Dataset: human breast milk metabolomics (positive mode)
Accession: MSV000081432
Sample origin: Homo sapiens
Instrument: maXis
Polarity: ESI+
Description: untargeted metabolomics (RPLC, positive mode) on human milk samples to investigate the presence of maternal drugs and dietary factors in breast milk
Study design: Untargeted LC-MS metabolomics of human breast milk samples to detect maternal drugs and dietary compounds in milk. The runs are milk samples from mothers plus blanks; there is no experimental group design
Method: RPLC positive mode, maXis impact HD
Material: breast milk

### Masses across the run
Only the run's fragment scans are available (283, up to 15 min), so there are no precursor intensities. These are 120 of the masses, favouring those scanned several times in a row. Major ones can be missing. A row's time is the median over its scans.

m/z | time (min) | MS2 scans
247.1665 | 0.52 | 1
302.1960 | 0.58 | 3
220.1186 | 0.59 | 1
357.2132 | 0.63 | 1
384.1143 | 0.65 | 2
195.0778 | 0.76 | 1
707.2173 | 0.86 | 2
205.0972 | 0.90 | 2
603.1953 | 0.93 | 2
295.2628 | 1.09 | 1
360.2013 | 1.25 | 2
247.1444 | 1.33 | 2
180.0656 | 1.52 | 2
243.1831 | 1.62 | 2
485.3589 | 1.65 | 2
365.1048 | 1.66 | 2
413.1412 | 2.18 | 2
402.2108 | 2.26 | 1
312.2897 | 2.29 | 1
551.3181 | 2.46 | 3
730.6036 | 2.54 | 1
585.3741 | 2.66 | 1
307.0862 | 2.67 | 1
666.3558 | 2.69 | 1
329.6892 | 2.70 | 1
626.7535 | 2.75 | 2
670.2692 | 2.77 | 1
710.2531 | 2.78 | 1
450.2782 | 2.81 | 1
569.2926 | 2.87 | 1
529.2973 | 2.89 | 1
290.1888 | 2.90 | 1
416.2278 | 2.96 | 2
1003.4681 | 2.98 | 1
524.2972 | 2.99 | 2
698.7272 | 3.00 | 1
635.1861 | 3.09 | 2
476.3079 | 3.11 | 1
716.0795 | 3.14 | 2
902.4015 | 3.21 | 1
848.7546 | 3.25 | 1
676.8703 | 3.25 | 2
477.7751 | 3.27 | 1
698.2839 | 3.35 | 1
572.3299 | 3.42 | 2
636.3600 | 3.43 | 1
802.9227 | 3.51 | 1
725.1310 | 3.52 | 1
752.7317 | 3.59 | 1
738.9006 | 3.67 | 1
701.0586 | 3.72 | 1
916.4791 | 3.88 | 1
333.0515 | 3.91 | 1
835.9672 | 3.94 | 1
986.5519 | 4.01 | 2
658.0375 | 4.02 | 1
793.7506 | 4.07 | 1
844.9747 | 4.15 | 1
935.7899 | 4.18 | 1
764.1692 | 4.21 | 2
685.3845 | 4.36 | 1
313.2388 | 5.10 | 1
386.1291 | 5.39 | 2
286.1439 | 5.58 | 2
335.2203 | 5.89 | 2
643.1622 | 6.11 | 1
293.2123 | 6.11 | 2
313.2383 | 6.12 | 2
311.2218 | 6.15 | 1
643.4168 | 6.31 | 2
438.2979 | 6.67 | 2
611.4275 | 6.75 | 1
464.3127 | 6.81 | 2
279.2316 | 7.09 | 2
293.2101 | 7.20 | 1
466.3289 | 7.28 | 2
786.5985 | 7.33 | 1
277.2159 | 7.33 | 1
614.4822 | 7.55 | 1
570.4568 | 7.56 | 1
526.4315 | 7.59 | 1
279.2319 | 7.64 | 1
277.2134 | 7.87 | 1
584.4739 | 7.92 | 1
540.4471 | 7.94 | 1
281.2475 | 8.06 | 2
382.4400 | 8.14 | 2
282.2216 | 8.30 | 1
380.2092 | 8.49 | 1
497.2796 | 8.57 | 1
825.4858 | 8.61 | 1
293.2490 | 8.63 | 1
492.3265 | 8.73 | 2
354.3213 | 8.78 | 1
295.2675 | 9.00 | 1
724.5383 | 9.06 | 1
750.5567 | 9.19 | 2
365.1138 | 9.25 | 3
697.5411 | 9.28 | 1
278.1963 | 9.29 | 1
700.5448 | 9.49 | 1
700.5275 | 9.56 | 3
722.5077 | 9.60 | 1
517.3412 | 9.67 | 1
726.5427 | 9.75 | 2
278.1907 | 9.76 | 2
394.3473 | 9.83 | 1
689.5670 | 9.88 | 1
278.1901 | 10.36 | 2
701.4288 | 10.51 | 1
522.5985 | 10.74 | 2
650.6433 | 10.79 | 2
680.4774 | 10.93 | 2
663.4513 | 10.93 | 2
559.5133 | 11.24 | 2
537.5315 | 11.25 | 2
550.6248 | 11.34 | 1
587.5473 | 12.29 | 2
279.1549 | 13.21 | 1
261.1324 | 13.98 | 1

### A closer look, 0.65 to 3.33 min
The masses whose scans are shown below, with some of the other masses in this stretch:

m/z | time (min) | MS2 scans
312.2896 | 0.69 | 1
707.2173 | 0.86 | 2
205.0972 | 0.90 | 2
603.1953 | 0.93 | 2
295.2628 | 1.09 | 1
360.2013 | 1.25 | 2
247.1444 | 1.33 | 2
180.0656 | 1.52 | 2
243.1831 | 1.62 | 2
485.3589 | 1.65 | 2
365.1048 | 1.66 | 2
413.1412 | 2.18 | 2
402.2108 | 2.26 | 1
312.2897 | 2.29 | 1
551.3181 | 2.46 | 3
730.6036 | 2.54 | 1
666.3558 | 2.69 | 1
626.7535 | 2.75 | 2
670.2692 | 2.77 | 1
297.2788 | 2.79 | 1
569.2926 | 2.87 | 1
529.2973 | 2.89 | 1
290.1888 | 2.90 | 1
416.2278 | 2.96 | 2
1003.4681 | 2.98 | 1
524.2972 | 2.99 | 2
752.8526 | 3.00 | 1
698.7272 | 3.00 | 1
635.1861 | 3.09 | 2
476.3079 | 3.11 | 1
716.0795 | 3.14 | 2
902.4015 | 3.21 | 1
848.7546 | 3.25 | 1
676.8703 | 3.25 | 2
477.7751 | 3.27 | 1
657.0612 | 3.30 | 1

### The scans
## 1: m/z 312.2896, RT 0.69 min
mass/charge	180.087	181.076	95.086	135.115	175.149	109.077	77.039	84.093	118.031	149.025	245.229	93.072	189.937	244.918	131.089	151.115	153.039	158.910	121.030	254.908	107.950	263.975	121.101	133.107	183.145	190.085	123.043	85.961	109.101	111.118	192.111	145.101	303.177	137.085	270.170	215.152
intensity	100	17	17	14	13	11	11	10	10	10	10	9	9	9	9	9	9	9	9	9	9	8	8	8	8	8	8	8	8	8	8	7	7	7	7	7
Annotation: Small ions: 111.118 C8H15+, 109.077 C6H9N2+, 95.086 C7H11+, 77.039 C6H5+. Formula: undetermined. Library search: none.

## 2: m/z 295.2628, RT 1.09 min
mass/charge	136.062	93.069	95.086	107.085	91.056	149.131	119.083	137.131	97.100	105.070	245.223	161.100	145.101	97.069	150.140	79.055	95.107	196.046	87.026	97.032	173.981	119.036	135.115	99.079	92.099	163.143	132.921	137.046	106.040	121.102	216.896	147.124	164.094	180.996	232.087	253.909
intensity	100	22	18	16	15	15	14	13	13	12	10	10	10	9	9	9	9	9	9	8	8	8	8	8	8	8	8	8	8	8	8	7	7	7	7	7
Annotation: Small ions: 121.102 C9H13+, 97.100 C7H13+, 79.055 C6H7+. Formula: undetermined. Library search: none.

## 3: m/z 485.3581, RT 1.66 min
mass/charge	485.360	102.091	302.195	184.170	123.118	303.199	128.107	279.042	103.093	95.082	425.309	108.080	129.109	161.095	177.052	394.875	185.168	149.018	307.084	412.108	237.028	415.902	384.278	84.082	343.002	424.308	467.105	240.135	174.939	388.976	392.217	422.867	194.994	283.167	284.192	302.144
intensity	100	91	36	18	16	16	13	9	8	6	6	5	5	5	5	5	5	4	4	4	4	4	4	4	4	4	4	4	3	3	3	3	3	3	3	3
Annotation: C26H49N2O6+; most likely C26H48N2O6 as [M+H]+. No structure assigned. (p = 0.91).
Possible structures for C26H48N2O6 [M+H]+ (probability): CC1(C)CC(OC(=O)CCC(=O)OC2CC(C)(C)N(CCO)C(C)(C)C2)CC(C)(C)N1CCO: 52% | CCON1C(C)(C)CC(OC(=O)CCC(=O)OC2CC(C)(C)N(OCC)C(C)(C)C2)CC1(C)C: 4% | other: 44%
Peaks: 84.082 C5H10N+ | 102.091 C5H12NO+ | 108.080 C7H10N+ | 123.118 C9H15+ | 128.107 C7H14NO+ | 149.018 C3H5N2O5+ | 161.095 C11H13O+ | 177.052 C5H9N2O5+ | 184.170 C11H22NO+ | 302.195 C15H28NO5+ | 424.308 C24H42NO5+ (C2H7NO lost) | 485.360 C26H49N2O6+ (precursor)

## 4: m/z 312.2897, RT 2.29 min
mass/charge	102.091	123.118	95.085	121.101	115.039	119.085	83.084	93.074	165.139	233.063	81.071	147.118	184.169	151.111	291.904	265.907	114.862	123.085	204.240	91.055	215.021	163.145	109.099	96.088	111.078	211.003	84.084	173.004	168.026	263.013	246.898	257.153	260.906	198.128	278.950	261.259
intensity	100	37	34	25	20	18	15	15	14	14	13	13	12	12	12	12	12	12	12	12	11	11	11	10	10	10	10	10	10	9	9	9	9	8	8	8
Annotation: Ion formula C19H38NO2+; adduct and structure open. (p = 0.95).
Peaks: 81.071 C6H9+ | 83.084 C6H11+ | 91.055 C7H7+ | 95.085 C7H11+ | 102.091 C5H12NO+ | 119.085 C9H11+ | 121.101 C9H13+ | 123.118 C9H15+ | 147.118 C11H15+ | 151.111 C10H15O+ | 184.169 C11H22NO+

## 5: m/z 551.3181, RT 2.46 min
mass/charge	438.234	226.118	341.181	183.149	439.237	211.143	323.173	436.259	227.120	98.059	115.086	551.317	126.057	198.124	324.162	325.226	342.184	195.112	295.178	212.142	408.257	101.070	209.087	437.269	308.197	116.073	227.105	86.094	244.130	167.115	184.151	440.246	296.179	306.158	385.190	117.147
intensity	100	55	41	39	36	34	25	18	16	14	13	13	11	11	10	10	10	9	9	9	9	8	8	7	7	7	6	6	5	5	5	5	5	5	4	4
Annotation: C26H43N6O7+; most likely C26H42N6O7 as [M+H]+. No structure assigned. (p = 0.98). Likely class: Polypeptides.
Possible structures for C26H42N6O7 [M+H]+ (probability): CCC(C)C(N)C(=O)N1CCCC1C(=O)N1CCCC1C(=O)NC(CCC(N)=O)C(=O)N1CCCC1C(=O)O (in silico): 8% | CC(C)CC(N)C(=O)N1CCCC1C(=O)N1CCCC1C(=O)NC(CCC(N)=O)C(=O)N1CCCC1C(=O)O (in silico): 4% | other: 88%
Peaks: 101.070 C4H9N2O+ | 115.086 C5H11N2O+ | 126.057 C6H8NO2+ | 167.115 C4H15N4O3+ | 183.149 C10H19N2O+ | 198.124 C9H16N3O2+ | 209.087 C5H13N4O5+ | 212.142 C15H18N+ | 226.118 C10H16N3O3+ | 244.130 C10H18N3O4+ | 323.173 C15H23N4O4+ | 438.234 C20H32N5O6+ | 551.317 C26H43N6O7+ (precursor)

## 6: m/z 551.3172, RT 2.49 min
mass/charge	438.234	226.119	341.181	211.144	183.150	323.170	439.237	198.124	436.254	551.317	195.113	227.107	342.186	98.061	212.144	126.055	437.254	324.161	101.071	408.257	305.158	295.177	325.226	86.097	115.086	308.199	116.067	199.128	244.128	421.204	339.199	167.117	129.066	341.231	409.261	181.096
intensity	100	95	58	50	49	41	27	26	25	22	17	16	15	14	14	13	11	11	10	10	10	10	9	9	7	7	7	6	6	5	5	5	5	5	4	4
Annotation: C26H43N6O7+; most likely C26H42N6O7 as [M+H]+. No structure assigned. (p = 0.99). Likely class: Polypeptides.
Possible structures for C26H42N6O7 [M+H]+ (probability): CCC(C)C(N)C(=O)N1CCCC1C(=O)N1CCCC1C(=O)NC(CCC(N)=O)C(=O)N1CCCC1C(=O)O (in silico): 8% | CC(C)CC(N)C(=O)N1CCCC1C(=O)N1CCCC1C(=O)NC(CCC(N)=O)C(=O)N1CCCC1C(=O)O (in silico): 4% | other: 88%
Peaks: 86.097 C5H12N+ | 98.061 C5H8NO+ | 101.071 C4H9N2O+ | 115.086 C5H11N2O+ | 126.055 C6H8NO2+ | 129.066 C5H9N2O2+ | 167.117 C9H15N2O+ | 183.150 C10H19N2O+ | 195.113 C10H15N2O2+ | 198.124 C9H16N3O2+ | 211.144 C11H19N2O2+ | 226.119 C10H16N3O3+ | 227.107 C15H15O2+ | 436.254 C21H34N5O5+ | 438.234 C20H32N5O6+ | 551.317 C26H43N6O7+ (precursor)

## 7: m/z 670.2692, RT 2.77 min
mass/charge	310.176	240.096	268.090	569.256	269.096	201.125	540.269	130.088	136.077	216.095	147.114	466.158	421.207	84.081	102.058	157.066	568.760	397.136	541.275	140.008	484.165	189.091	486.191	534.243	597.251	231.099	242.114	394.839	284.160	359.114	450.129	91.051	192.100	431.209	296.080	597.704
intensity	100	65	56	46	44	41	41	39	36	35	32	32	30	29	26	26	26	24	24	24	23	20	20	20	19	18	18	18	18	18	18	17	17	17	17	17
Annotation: Small ions: 84.081 C5H10N+. Formula candidates: C26H44N3O17+ 0.09. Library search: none.

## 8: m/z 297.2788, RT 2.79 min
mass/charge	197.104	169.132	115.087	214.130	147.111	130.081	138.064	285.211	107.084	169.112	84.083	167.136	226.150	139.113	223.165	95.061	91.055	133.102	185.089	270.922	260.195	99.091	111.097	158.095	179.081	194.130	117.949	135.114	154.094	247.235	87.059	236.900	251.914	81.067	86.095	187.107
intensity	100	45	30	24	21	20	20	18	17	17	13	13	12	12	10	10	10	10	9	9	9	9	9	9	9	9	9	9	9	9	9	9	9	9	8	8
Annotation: Small ions: 95.061 C5H7N2+, 91.055 C7H7+, 86.095 C5H12N+. Formula: undetermined. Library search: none.

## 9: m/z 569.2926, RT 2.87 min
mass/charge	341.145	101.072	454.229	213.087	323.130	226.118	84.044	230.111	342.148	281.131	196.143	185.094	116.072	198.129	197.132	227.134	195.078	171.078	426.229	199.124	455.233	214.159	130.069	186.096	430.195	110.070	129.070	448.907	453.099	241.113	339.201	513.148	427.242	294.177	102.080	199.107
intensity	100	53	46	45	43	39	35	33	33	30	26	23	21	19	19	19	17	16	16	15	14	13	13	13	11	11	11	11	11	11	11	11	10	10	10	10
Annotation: C25H41N6O9+; most likely C25H40N6O9 as [M+H]+. No structure assigned. (p = 0.94).
Possible structures for C25H40N6O9 [M+H]+ (probability): CCC(C)C(NC(=O)C(CCC(N)=O)NC(=O)C1CCCN1C(=O)C(N)CC(=O)O)C(=O)N1CCCC1C(=O)O (in silico): 11% | CC(C)CC(NC(=O)C(CCC(N)=O)NC(=O)C1CCCN1C(=O)C(N)CC(=O)O)C(=O)N1CCCC1C(=O)O (in silico): 7% | other: 82%
Peaks: 84.044 C4H6NO+ | 101.072 C4H9N2O+ | 116.072 C5H10NO2+ | 129.070 C10H9+ | 171.078 C7H11N2O3+ | 195.078 C9H11N2O3+ | 197.132 C15H17+ | 198.129 C14H16N+ | 199.107 C9H15N2O3+ | 199.124 C13H15N2+ | 214.159 C15H20N+ | 226.118 C10H16N3O3+ | 227.134 C6H19N4O5+ | 241.113 C6H17N4O6+ | 294.177 C10H24N5O5+ | 323.130 C9H19N6O7+ | 454.229 C20H32N5O7+

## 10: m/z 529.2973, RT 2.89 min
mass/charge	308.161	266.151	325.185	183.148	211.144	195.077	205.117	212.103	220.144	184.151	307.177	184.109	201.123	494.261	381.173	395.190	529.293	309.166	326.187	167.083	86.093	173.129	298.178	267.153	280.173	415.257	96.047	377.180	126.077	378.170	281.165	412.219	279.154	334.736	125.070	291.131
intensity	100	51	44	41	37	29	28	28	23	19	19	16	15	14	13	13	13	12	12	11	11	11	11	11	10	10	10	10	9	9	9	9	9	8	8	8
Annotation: C23H41N6O8+; most likely C23H40N6O8 as [M+H]+. No structure assigned. (p = 0.96). Likely class: Carboxylic acids and derivatives.
Peaks: 125.070 C6H9N2O+ | 167.083 C8H11N2O2+ | 173.129 C8H17N2O2+ | 184.109 C8H14N3O2+ | 195.077 C9H11N2O3+ | 201.123 C9H17N2O3+ | 211.144 C11H19N2O2+ | 212.103 C9H14N3O3+ | 220.144 C12H18N3O+ | 266.151 C13H20N3O3+ | 279.154 C11H23N2O6+ | 280.173 C19H22NO+ | 281.165 C18H21N2O+ | 291.131 C10H19N4O6+ | 298.178 C14H24N3O4+ | 308.161 C15H22N3O4+ | 377.180 C13H25N6O7+ | 381.173 C12H25N6O8+ | 412.219 C18H30N5O6+ | 415.257 C19H35N4O6+ | 494.261 C23H36N5O7+ (H2O + NH3 lost)

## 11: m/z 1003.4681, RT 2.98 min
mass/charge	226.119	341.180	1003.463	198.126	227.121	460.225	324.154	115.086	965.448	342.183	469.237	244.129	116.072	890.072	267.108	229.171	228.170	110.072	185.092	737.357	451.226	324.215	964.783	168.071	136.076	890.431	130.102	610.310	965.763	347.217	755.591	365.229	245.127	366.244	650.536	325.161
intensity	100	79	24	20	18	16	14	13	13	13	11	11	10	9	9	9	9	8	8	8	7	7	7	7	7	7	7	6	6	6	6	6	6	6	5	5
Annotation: Small ions: 116.072 C5H10NO2+, 115.086 C5H11N2O+. Formula: undetermined. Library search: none.

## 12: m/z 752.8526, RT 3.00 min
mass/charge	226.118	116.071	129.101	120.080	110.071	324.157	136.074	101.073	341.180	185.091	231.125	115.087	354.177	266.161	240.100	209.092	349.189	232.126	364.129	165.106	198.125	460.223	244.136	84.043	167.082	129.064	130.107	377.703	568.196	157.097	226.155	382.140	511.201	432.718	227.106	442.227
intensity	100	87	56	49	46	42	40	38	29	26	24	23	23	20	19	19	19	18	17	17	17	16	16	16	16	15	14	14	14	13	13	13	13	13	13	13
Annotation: Small ions: 116.071 C5H10NO2+, 115.087 C5H11N2O+, 101.073 C4H9N2O+. Formula: undetermined. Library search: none.

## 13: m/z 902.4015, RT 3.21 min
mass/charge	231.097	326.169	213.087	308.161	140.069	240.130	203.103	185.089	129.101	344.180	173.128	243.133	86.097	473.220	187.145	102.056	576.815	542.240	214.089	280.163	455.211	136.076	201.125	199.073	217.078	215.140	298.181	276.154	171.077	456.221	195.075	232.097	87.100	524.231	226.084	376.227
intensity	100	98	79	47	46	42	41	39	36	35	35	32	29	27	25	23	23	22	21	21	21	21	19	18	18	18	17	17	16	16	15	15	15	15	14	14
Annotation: Small ions: 102.056 C4H8NO2+, 86.097 C5H12N+. Formula: undetermined. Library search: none.

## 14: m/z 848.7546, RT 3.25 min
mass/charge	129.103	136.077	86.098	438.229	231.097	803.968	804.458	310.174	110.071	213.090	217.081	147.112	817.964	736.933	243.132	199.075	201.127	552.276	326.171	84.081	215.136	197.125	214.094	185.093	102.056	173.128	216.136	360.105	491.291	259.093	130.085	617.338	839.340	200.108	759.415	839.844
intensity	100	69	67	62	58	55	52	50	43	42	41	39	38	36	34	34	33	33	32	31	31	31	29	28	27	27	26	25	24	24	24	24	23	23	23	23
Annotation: Small ions: 147.112 C6H15N2O2+, 102.056 C4H8NO2+, 86.098 C5H12N+, 84.081 C5H10N+. Formula: undetermined. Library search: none.

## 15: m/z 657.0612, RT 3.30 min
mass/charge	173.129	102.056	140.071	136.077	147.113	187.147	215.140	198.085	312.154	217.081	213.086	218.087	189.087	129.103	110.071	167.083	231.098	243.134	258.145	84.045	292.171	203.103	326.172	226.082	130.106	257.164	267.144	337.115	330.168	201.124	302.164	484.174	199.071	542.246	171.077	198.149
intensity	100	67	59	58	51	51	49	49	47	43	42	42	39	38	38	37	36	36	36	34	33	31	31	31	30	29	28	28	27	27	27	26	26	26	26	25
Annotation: Small ions: 102.056 C4H8NO2+, 84.045 C4H6NO+. Formula: undetermined. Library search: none.

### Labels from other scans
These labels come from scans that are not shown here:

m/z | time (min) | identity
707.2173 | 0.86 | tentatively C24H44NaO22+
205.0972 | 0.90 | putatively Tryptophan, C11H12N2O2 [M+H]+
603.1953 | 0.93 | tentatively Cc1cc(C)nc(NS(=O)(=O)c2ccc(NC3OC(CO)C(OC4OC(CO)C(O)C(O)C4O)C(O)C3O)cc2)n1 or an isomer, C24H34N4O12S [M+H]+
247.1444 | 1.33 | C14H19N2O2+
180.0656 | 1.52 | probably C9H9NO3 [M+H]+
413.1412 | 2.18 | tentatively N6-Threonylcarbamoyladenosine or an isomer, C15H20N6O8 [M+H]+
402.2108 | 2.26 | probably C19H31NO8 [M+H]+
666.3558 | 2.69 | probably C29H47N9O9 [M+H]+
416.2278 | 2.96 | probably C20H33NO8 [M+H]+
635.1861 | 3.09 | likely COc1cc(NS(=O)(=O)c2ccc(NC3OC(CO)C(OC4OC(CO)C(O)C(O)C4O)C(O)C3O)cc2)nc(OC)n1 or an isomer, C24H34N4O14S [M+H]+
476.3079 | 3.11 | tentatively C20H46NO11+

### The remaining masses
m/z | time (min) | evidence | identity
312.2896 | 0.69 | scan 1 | unassigned
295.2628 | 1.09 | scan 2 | unassigned
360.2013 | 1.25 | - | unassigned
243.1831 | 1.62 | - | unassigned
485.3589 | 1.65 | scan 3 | probably C26H48N2O6 [M+H]+
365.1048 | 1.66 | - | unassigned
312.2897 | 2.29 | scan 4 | C19H38NO2+
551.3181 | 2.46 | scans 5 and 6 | probably C26H42N6O7 [M+H]+
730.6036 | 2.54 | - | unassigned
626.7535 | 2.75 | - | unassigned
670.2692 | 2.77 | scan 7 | unassigned
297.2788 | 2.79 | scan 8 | unassigned
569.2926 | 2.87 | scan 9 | probably C25H40N6O9 [M+H]+
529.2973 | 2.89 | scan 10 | probably C23H40N6O8 [M+H]+
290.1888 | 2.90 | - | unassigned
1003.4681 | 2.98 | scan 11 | unassigned
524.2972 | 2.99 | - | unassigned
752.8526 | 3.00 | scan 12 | unassigned
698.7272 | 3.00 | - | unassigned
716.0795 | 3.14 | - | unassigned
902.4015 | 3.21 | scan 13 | unassigned
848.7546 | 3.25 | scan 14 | unassigned
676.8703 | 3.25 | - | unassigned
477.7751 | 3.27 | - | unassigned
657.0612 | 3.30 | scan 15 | unassigned